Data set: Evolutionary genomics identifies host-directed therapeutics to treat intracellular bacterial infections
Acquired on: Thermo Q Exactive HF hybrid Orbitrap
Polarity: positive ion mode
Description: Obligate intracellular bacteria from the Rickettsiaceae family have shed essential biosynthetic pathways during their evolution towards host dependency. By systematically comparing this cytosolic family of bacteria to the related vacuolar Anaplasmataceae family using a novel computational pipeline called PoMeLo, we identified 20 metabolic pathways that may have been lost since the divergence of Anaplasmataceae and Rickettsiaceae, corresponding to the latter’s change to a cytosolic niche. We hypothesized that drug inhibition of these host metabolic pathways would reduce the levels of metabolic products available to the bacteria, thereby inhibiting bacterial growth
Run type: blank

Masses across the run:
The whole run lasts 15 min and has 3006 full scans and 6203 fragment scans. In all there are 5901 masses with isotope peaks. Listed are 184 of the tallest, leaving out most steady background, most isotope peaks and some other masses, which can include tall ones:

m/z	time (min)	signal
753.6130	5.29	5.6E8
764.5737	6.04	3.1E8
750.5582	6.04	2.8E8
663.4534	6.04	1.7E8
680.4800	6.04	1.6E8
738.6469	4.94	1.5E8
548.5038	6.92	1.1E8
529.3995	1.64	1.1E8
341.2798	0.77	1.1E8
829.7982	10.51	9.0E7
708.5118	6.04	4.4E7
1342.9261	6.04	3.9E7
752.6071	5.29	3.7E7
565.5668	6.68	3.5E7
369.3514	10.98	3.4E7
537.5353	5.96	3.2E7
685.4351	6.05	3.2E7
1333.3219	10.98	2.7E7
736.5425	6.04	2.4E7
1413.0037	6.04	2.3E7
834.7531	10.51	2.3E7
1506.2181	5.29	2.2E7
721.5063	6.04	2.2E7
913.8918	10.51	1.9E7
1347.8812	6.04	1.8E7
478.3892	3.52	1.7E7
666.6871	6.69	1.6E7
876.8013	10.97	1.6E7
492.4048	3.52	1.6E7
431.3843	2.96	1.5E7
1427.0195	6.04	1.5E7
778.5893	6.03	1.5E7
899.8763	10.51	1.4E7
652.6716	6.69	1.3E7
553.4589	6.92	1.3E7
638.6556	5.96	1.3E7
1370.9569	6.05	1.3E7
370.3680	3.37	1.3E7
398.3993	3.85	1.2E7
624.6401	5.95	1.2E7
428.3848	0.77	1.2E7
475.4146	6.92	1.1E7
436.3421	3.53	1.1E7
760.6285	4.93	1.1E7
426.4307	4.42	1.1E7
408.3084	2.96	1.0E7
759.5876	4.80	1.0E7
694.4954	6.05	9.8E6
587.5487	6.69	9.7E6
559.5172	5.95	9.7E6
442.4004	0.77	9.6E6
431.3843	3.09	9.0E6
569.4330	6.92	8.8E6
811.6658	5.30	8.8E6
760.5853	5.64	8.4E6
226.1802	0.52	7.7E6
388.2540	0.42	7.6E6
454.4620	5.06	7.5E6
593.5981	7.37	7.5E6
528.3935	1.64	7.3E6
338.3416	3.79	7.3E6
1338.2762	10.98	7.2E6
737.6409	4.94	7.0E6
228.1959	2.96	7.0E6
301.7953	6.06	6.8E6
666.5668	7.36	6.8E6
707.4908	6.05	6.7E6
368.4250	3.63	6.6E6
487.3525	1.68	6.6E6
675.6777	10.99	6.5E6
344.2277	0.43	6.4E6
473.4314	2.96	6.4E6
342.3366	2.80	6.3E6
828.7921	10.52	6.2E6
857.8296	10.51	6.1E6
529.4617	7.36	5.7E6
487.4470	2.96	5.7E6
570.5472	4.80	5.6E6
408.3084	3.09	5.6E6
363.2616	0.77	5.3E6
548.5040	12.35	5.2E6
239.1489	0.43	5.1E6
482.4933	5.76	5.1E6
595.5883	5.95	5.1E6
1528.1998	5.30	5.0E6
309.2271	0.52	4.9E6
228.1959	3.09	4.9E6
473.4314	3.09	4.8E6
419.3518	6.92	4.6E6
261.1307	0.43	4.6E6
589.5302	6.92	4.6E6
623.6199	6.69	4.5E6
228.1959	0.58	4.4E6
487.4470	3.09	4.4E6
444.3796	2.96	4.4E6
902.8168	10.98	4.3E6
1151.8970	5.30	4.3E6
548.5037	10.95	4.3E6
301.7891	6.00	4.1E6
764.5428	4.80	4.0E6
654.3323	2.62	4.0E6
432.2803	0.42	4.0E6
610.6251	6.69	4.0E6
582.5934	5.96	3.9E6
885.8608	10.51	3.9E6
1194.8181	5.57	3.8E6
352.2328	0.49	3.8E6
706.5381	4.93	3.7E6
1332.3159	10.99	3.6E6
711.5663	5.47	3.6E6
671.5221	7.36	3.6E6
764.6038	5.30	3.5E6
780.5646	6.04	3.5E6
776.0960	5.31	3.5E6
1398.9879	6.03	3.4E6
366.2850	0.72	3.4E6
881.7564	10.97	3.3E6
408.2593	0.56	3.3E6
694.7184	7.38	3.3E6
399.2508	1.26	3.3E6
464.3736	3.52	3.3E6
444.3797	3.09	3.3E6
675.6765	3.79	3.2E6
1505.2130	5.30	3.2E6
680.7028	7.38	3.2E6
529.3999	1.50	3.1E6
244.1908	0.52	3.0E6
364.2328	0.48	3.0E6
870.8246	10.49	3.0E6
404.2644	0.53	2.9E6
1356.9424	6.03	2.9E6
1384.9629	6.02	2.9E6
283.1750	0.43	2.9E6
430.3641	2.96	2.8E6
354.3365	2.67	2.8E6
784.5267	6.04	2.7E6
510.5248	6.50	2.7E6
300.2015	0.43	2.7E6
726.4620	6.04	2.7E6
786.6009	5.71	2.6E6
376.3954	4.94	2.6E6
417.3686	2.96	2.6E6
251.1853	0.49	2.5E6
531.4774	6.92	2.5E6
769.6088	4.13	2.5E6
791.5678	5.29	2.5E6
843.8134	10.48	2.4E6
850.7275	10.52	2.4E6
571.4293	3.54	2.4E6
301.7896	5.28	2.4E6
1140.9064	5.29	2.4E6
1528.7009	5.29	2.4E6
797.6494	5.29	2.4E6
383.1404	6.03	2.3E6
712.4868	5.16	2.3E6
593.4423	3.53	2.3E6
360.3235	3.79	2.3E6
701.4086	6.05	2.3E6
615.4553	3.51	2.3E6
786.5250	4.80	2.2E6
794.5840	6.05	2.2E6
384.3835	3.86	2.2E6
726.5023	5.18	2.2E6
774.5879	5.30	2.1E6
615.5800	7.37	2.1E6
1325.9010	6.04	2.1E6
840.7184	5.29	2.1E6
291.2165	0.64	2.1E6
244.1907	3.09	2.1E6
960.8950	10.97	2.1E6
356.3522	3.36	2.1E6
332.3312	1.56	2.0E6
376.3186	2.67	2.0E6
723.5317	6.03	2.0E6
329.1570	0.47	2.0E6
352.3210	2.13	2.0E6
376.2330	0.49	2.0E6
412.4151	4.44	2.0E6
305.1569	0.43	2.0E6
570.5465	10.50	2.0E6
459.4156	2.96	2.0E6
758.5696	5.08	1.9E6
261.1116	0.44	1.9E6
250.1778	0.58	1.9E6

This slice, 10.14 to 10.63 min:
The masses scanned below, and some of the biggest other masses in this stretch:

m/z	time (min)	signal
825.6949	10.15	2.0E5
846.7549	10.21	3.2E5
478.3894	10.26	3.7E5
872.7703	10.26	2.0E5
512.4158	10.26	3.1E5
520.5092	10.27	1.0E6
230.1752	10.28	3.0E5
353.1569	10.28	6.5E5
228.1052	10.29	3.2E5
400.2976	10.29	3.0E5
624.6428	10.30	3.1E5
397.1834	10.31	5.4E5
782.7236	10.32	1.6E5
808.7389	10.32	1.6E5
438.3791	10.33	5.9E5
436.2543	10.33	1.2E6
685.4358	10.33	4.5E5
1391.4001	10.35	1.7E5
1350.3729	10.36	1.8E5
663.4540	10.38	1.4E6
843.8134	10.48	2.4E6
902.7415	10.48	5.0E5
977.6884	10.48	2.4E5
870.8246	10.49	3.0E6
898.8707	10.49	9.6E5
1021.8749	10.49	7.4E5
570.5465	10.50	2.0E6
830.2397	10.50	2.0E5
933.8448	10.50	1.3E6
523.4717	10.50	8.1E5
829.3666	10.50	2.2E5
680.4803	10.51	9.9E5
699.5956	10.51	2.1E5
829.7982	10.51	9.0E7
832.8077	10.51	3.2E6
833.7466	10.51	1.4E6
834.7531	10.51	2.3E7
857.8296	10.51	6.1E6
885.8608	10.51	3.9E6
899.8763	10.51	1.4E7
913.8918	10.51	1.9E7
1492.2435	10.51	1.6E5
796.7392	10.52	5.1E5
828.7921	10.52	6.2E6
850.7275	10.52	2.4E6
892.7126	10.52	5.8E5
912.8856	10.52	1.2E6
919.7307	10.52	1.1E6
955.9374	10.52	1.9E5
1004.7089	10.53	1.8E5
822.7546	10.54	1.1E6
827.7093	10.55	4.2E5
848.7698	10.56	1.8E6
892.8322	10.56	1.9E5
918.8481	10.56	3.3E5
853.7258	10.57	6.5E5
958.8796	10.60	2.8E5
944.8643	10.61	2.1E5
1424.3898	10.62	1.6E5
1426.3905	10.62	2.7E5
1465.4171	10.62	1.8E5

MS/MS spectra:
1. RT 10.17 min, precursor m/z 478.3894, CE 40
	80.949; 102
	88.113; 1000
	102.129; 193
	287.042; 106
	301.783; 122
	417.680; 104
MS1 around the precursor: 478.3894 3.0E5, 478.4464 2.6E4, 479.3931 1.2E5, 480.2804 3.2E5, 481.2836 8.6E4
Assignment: Best ion formula, uncertain: C29H52NO4+.
Assigned peaks: 88.113 C5H14N+ | 102.129 C6H16N+

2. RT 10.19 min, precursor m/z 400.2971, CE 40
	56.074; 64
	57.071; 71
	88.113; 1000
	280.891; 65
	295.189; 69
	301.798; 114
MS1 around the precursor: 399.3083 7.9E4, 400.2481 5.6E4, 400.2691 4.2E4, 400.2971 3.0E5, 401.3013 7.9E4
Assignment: Ranked ion formulas (unconfirmed): C22H43NO3P+, score 0.24. By mass alone: 88.113 C5H14N+.

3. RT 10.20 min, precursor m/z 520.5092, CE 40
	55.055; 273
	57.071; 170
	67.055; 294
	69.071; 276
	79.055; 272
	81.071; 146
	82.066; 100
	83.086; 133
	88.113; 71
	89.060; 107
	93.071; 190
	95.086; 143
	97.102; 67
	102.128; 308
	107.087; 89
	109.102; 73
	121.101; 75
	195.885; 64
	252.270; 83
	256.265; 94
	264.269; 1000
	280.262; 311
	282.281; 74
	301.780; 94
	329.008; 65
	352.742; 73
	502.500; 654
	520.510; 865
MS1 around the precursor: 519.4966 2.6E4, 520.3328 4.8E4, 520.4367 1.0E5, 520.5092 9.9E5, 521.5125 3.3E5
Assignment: Composition C34H66NO2+; not identified further.
Assigned peaks: 55.055 C4H7+ | 57.071 C4H9+ | 67.055 C5H7+ | 69.071 C5H9+ | 79.055 C6H7+ | 81.071 C6H9+ | 82.066 C5H8N+ | 83.086 C6H11+ | 88.113 C5H14N+ | 93.071 C7H9+ | 95.086 C7H11+ | 97.102 C7H13+ | 102.128 C6H16N+ | 107.087 C8H11+ | 109.102 C8H13+ | 121.101 C9H13+ | 252.270 C17H34N+ | 256.265 C16H34NO+ | 282.281 C18H36NO+ | 502.500 C34H64NO+ loss of H2O | 520.510 C34H66NO2+ (precursor)

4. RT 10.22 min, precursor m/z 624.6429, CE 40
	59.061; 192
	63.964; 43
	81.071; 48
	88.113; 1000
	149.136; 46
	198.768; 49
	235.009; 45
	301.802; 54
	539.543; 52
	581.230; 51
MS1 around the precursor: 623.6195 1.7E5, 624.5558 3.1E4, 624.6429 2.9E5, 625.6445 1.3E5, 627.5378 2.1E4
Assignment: Ranked ion formulas (unconfirmed): C44H82N+, score 0.36. By mass alone: 88.113 C5H14N+.

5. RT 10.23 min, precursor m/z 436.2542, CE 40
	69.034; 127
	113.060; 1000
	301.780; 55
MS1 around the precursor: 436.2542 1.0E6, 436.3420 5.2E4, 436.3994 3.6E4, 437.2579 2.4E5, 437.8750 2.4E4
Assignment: Tentatively C=C(C)C(=O)OCCOCCOCCOCCOCCOCCOC(=O)C(=C)C (C20H34O9, [M+NH4]+).
Possible structures for C20H34O9 [M+NH4]+ (probability): C=C(C)C(=O)OCCOCCOCCOCCOCCOCCOC(=O)C(=C)C, p=68% | other, p=32%
Assigned peaks: 69.034 C4H5O+ | 113.060 C6H9O2+

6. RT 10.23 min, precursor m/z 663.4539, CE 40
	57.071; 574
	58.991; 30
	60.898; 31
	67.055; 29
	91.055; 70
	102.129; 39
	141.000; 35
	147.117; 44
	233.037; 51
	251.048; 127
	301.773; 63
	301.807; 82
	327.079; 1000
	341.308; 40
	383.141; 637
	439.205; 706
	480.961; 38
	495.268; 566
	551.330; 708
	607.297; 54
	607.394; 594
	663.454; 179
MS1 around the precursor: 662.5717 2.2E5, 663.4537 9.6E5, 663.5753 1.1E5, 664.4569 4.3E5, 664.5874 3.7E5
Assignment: Neutral losses: C4H8 to 607.394. By mass alone: 91.055 C7H7+.

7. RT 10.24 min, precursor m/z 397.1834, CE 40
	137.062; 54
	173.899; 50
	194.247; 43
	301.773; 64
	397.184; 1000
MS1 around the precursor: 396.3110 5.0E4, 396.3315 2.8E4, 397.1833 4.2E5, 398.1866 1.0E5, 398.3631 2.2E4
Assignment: Composition C18H30NaO8+; not identified further. Another ion of the same compound would help confirm this.

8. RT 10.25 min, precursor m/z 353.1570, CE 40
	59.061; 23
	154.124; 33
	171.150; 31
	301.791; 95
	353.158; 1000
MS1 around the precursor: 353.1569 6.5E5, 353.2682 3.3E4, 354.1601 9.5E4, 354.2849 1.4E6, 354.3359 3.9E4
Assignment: Composition C16H26NaO7+; not identified further. Another ion of the same compound would help confirm this.

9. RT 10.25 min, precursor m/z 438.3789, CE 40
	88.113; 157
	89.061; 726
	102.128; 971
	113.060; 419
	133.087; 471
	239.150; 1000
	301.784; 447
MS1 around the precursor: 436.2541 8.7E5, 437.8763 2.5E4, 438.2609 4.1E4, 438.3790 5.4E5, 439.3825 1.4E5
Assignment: Best ion formula, uncertain: C23H52NO6+.
Assigned peaks: 113.060 C6H9O2+ | 239.150 C10H23O6+ loss of C13H29N

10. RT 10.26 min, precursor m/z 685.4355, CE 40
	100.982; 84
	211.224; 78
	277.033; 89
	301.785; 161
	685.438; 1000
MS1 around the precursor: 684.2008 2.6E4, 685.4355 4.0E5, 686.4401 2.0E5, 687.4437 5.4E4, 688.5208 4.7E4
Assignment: Composition C42H63NaO4P+; not identified further. Another ion of the same compound would help confirm this.

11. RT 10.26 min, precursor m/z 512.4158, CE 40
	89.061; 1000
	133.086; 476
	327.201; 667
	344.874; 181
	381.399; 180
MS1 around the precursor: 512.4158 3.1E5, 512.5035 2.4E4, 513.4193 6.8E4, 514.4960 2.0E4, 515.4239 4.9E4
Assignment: Tentatively Dodecylheptaglycol, CCCCCCCCCCCCOCCOCCOCCOCCOCCOCCOCCO or a related isomer (C26H54O8, [M+NH4]+).
Possible structures for C26H54O8 [M+NH4]+ (probability): Dodecylheptaglycol, CCCCCCCCCCCCOCCOCCOCCOCCOCCOCCOCCO, p=40% | CCCCCCOCCOCCOCCOCCOCCOCCOCCOCCCCCC, p=6% | CCCCCCCOCCOCCOCCOCCOCCOCCOCCOCCCCC, p=6% | other, p=48%
Assigned peaks: 89.061 C4H9O2+ | 133.086 C6H13O3+

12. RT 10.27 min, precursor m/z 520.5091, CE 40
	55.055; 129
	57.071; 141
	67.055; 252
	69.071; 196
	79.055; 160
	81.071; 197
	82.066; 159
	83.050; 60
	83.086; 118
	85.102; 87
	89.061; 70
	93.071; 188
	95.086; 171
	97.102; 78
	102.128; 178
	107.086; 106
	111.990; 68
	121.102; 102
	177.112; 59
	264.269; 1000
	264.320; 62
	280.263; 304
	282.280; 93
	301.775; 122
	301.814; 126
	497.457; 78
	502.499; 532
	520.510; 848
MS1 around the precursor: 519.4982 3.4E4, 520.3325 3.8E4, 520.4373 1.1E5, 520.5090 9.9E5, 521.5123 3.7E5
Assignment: Composition C34H66NO2+; not identified further.
Assigned peaks: 55.055 C4H7+ | 57.071 C4H9+ | 67.055 C5H7+ | 69.071 C5H9+ | 79.055 C6H7+ | 81.071 C6H9+ | 82.066 C5H8N+ | 83.050 C5H7O+ | 83.086 C6H11+ | 85.102 C6H13+ | 93.071 C7H9+ | 95.086 C7H11+ | 97.102 C7H13+ | 102.128 C6H16N+ | 107.086 C8H11+ | 121.102 C9H13+ | 282.280 C18H36NO+ | 520.510 C34H66NO2+ (precursor)

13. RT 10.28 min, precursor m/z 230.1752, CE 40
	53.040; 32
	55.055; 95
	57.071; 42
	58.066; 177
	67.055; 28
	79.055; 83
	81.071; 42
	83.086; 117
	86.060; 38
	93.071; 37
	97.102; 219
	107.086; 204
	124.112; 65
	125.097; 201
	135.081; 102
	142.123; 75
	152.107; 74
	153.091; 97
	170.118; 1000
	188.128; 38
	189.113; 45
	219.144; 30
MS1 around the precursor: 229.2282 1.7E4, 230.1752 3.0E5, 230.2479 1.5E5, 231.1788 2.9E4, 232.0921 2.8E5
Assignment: Ion C12H24NO3+, likely [M+H]+ of C12H23NO3; structure open. Class: Fatty Acyls.
Assigned peaks: 55.055 C4H7+ loss of C8H17NO3 | 57.071 C4H9+ loss of C8H15NO3 | 58.066 C3H8N+ loss of C9H16O3 | 79.055 C6H7+ | 81.071 C6H9+ loss of C6H15NO3 | 83.086 C6H11+ loss of C6H13NO3 | 97.102 C7H13+ loss of C5H11NO3 | 107.086 C8H11+ | 124.112 C8H14N+ loss of C4H10O3 | 125.097 C8H13O+ loss of C4H11NO2 | 135.081 C9H11O+ | 142.123 C8H16NO+ loss of C4H8O2 | 152.107 C9H14NO+ | 153.091 C9H13O2+ | 170.118 C9H16NO2+ loss of C3H8O

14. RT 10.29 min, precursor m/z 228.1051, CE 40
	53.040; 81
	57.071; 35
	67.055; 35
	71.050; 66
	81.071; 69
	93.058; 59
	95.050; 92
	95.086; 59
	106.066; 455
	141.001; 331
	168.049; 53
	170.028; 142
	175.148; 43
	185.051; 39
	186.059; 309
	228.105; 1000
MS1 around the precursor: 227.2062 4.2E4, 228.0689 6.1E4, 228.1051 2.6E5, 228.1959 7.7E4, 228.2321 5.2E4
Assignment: Reads as metal adduct ion.

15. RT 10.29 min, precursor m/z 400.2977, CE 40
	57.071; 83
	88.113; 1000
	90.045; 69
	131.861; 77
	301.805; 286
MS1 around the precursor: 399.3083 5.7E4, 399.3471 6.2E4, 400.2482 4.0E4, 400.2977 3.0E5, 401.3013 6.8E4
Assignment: Ranked ion formulas (unconfirmed): C22H43NO3P+, score 0.26. By mass alone: 88.113 C5H14N+.

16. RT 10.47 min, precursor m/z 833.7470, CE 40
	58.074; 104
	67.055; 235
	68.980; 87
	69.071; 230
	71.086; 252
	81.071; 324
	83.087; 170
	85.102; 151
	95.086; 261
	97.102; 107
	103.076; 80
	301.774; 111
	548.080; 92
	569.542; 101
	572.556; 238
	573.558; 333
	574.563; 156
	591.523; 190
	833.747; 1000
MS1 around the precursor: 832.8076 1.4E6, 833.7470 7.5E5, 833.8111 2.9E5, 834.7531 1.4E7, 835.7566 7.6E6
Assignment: By mass alone: 103.076 C5H11O2+, 97.102 C7H13+, 95.086 C7H11+, 85.102 C6H13+, 81.071 C6H9+.

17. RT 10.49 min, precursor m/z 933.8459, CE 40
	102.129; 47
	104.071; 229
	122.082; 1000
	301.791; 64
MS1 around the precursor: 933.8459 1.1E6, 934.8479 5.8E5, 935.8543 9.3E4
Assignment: By mass alone: 122.082 C4H12NO3+, 104.071 C4H10NO2+.

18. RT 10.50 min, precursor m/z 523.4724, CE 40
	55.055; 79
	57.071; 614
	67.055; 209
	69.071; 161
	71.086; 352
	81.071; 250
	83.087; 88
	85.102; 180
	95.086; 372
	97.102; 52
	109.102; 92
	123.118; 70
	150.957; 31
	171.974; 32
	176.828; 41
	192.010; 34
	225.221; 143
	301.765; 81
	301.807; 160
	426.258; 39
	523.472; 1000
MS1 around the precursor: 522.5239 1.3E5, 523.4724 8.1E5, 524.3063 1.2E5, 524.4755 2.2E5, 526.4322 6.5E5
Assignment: By mass alone: 123.118 C9H15+, 109.102 C8H13+, 97.102 C7H13+, 95.086 C7H11+, 85.102 C6H13+, 81.071 C6H9+, 69.071 C5H9+, 67.055 C5H7+, 55.055 C4H7+.

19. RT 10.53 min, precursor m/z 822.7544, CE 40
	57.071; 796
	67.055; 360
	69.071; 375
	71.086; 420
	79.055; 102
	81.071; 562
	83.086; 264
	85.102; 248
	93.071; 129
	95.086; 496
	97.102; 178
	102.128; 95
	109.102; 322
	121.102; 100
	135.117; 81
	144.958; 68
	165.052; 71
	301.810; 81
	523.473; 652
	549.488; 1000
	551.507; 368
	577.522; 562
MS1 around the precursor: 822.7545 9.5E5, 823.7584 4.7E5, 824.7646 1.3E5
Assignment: Composition C51H100NO6+; not identified further. Class: Glycerolipids.
Assigned peaks: 57.071 C4H9+ | 67.055 C5H7+ | 69.071 C5H9+ | 71.086 C5H11+ | 79.055 C6H7+ | 81.071 C6H9+ | 83.086 C6H11+ | 85.102 C6H13+ | 93.071 C7H9+ | 95.086 C7H11+ | 97.102 C7H13+ | 109.102 C8H13+ | 121.102 C9H13+ | 135.117 C10H15+ | 551.507 C35H67O4+ | 577.522 C37H69O4+

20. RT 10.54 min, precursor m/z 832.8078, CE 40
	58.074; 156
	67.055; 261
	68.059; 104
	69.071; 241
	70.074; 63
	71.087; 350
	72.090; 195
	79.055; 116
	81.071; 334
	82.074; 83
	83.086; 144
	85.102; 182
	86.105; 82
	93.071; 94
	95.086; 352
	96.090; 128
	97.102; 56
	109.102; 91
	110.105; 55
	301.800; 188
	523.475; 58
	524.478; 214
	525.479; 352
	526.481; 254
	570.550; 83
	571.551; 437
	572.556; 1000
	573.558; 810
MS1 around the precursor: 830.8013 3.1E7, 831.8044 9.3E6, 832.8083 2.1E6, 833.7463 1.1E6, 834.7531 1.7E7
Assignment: By mass alone: 109.102 C8H13+, 97.102 C7H13+, 95.086 C7H11+, 93.071 C7H9+, 85.102 C6H13+, 83.086 C6H11+, 81.071 C6H9+, 69.071 C5H9+, 67.055 C5H7+.

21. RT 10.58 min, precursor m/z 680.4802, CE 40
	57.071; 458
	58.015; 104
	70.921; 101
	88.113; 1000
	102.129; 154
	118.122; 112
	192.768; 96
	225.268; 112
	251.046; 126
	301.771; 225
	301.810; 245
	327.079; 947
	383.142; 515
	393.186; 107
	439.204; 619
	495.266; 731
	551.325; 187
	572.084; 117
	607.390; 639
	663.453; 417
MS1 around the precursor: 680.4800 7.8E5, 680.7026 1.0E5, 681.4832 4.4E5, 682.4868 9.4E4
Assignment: Composition C42H67NO4P+; not identified further. Another ion of the same compound would help confirm this.

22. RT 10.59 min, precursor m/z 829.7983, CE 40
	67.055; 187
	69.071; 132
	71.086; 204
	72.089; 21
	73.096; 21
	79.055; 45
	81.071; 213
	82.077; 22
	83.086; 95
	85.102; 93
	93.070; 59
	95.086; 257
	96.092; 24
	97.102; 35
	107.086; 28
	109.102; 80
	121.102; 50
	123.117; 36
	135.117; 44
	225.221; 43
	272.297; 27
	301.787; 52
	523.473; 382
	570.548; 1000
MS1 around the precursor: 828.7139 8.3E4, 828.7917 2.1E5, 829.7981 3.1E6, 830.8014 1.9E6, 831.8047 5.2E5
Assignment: By mass alone: 121.102 C9H13+, 109.102 C8H13+, 95.086 C7H11+, 93.070 C7H9+, 83.086 C6H11+, 81.071 C6H9+, 71.086 C5H11+, 67.055 C5H7+.

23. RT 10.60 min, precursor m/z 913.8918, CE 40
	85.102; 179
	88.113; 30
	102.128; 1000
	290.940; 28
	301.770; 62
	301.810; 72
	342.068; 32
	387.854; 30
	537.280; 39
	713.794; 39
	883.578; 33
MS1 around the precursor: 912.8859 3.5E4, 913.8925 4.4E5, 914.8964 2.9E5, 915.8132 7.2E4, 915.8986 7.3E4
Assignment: By mass alone: 102.128 C6H16N+, 85.102 C6H13+.

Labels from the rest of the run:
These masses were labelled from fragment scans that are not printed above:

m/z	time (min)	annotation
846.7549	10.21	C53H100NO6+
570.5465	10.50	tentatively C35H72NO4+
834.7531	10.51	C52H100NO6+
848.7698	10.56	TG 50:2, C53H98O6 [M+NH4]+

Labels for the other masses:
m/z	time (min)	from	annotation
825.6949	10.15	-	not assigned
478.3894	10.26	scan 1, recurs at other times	tentatively C29H52NO4+ (perhaps background, or a peak's tail)
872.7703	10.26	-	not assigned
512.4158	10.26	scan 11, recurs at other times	tentatively Dodecylheptaglycol or an isomer, C26H54O8 [M+NH4]+, usually a lab contaminant (perhaps background, or a peak's tail)
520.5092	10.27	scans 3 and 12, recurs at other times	C34H66NO2+ (perhaps background, or a peak's tail)
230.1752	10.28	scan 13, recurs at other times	probably C12H23NO3 [M+H]+ (perhaps background, or a peak's tail)
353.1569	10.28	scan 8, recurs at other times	probably C16H26NaO7+ (perhaps background, or a peak's tail)
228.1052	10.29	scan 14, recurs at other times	probably a metal adduct ion (perhaps background, or a peak's tail)
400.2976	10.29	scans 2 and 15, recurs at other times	not assigned (perhaps background, or a peak's tail)
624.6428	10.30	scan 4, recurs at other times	not assigned (perhaps background, or a peak's tail)
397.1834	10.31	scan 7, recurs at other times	probably C18H30NaO8+ (perhaps background, or a peak's tail)
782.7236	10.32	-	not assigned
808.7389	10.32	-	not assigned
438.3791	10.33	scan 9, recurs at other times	tentatively C23H52NO6+ (perhaps background, or a peak's tail)
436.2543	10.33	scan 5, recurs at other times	tentatively C=C(C)C(=O)OCCOCCOCCOCCOCCOCCOC(=O)C(=C)C, C20H34O9 [M+NH4]+, usually a lab contaminant (perhaps background, or a peak's tail)
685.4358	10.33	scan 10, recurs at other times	probably C42H63NaO4P+ (perhaps background, or a peak's tail)
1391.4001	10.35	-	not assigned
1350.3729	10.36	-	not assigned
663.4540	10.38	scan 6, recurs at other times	not assigned (perhaps background, or a peak's tail)
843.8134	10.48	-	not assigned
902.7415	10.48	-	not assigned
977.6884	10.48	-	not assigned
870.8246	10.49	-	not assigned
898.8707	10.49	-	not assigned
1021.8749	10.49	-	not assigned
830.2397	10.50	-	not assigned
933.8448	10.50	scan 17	not assigned
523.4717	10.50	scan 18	not assigned
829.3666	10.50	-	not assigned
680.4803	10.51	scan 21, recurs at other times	probably C42H67NO4P+ (perhaps background, or a peak's tail)
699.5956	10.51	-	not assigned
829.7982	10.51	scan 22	not assigned
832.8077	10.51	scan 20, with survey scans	probably an isotope peak of 829.7982
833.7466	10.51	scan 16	not assigned
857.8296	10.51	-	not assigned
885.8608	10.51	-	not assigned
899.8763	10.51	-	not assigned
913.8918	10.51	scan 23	not assigned
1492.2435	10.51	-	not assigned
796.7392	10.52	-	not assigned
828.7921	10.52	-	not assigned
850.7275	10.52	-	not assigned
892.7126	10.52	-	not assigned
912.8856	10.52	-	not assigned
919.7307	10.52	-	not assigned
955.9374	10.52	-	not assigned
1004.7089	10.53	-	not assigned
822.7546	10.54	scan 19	C51H100NO6+
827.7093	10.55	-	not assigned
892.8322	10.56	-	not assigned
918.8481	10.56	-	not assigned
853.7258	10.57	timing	probably [M+Na]+ of the molecule that gives 848.7698 (TG 50:2)
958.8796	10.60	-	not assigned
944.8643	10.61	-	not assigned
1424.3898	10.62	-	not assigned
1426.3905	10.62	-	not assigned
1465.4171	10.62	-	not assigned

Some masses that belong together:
- At 10.56 min, 2 masses probably come from one molecule, TG 50:2 (C53H98O6): 848.7698 [M+NH4]+ and 853.7258 [M+Na]+.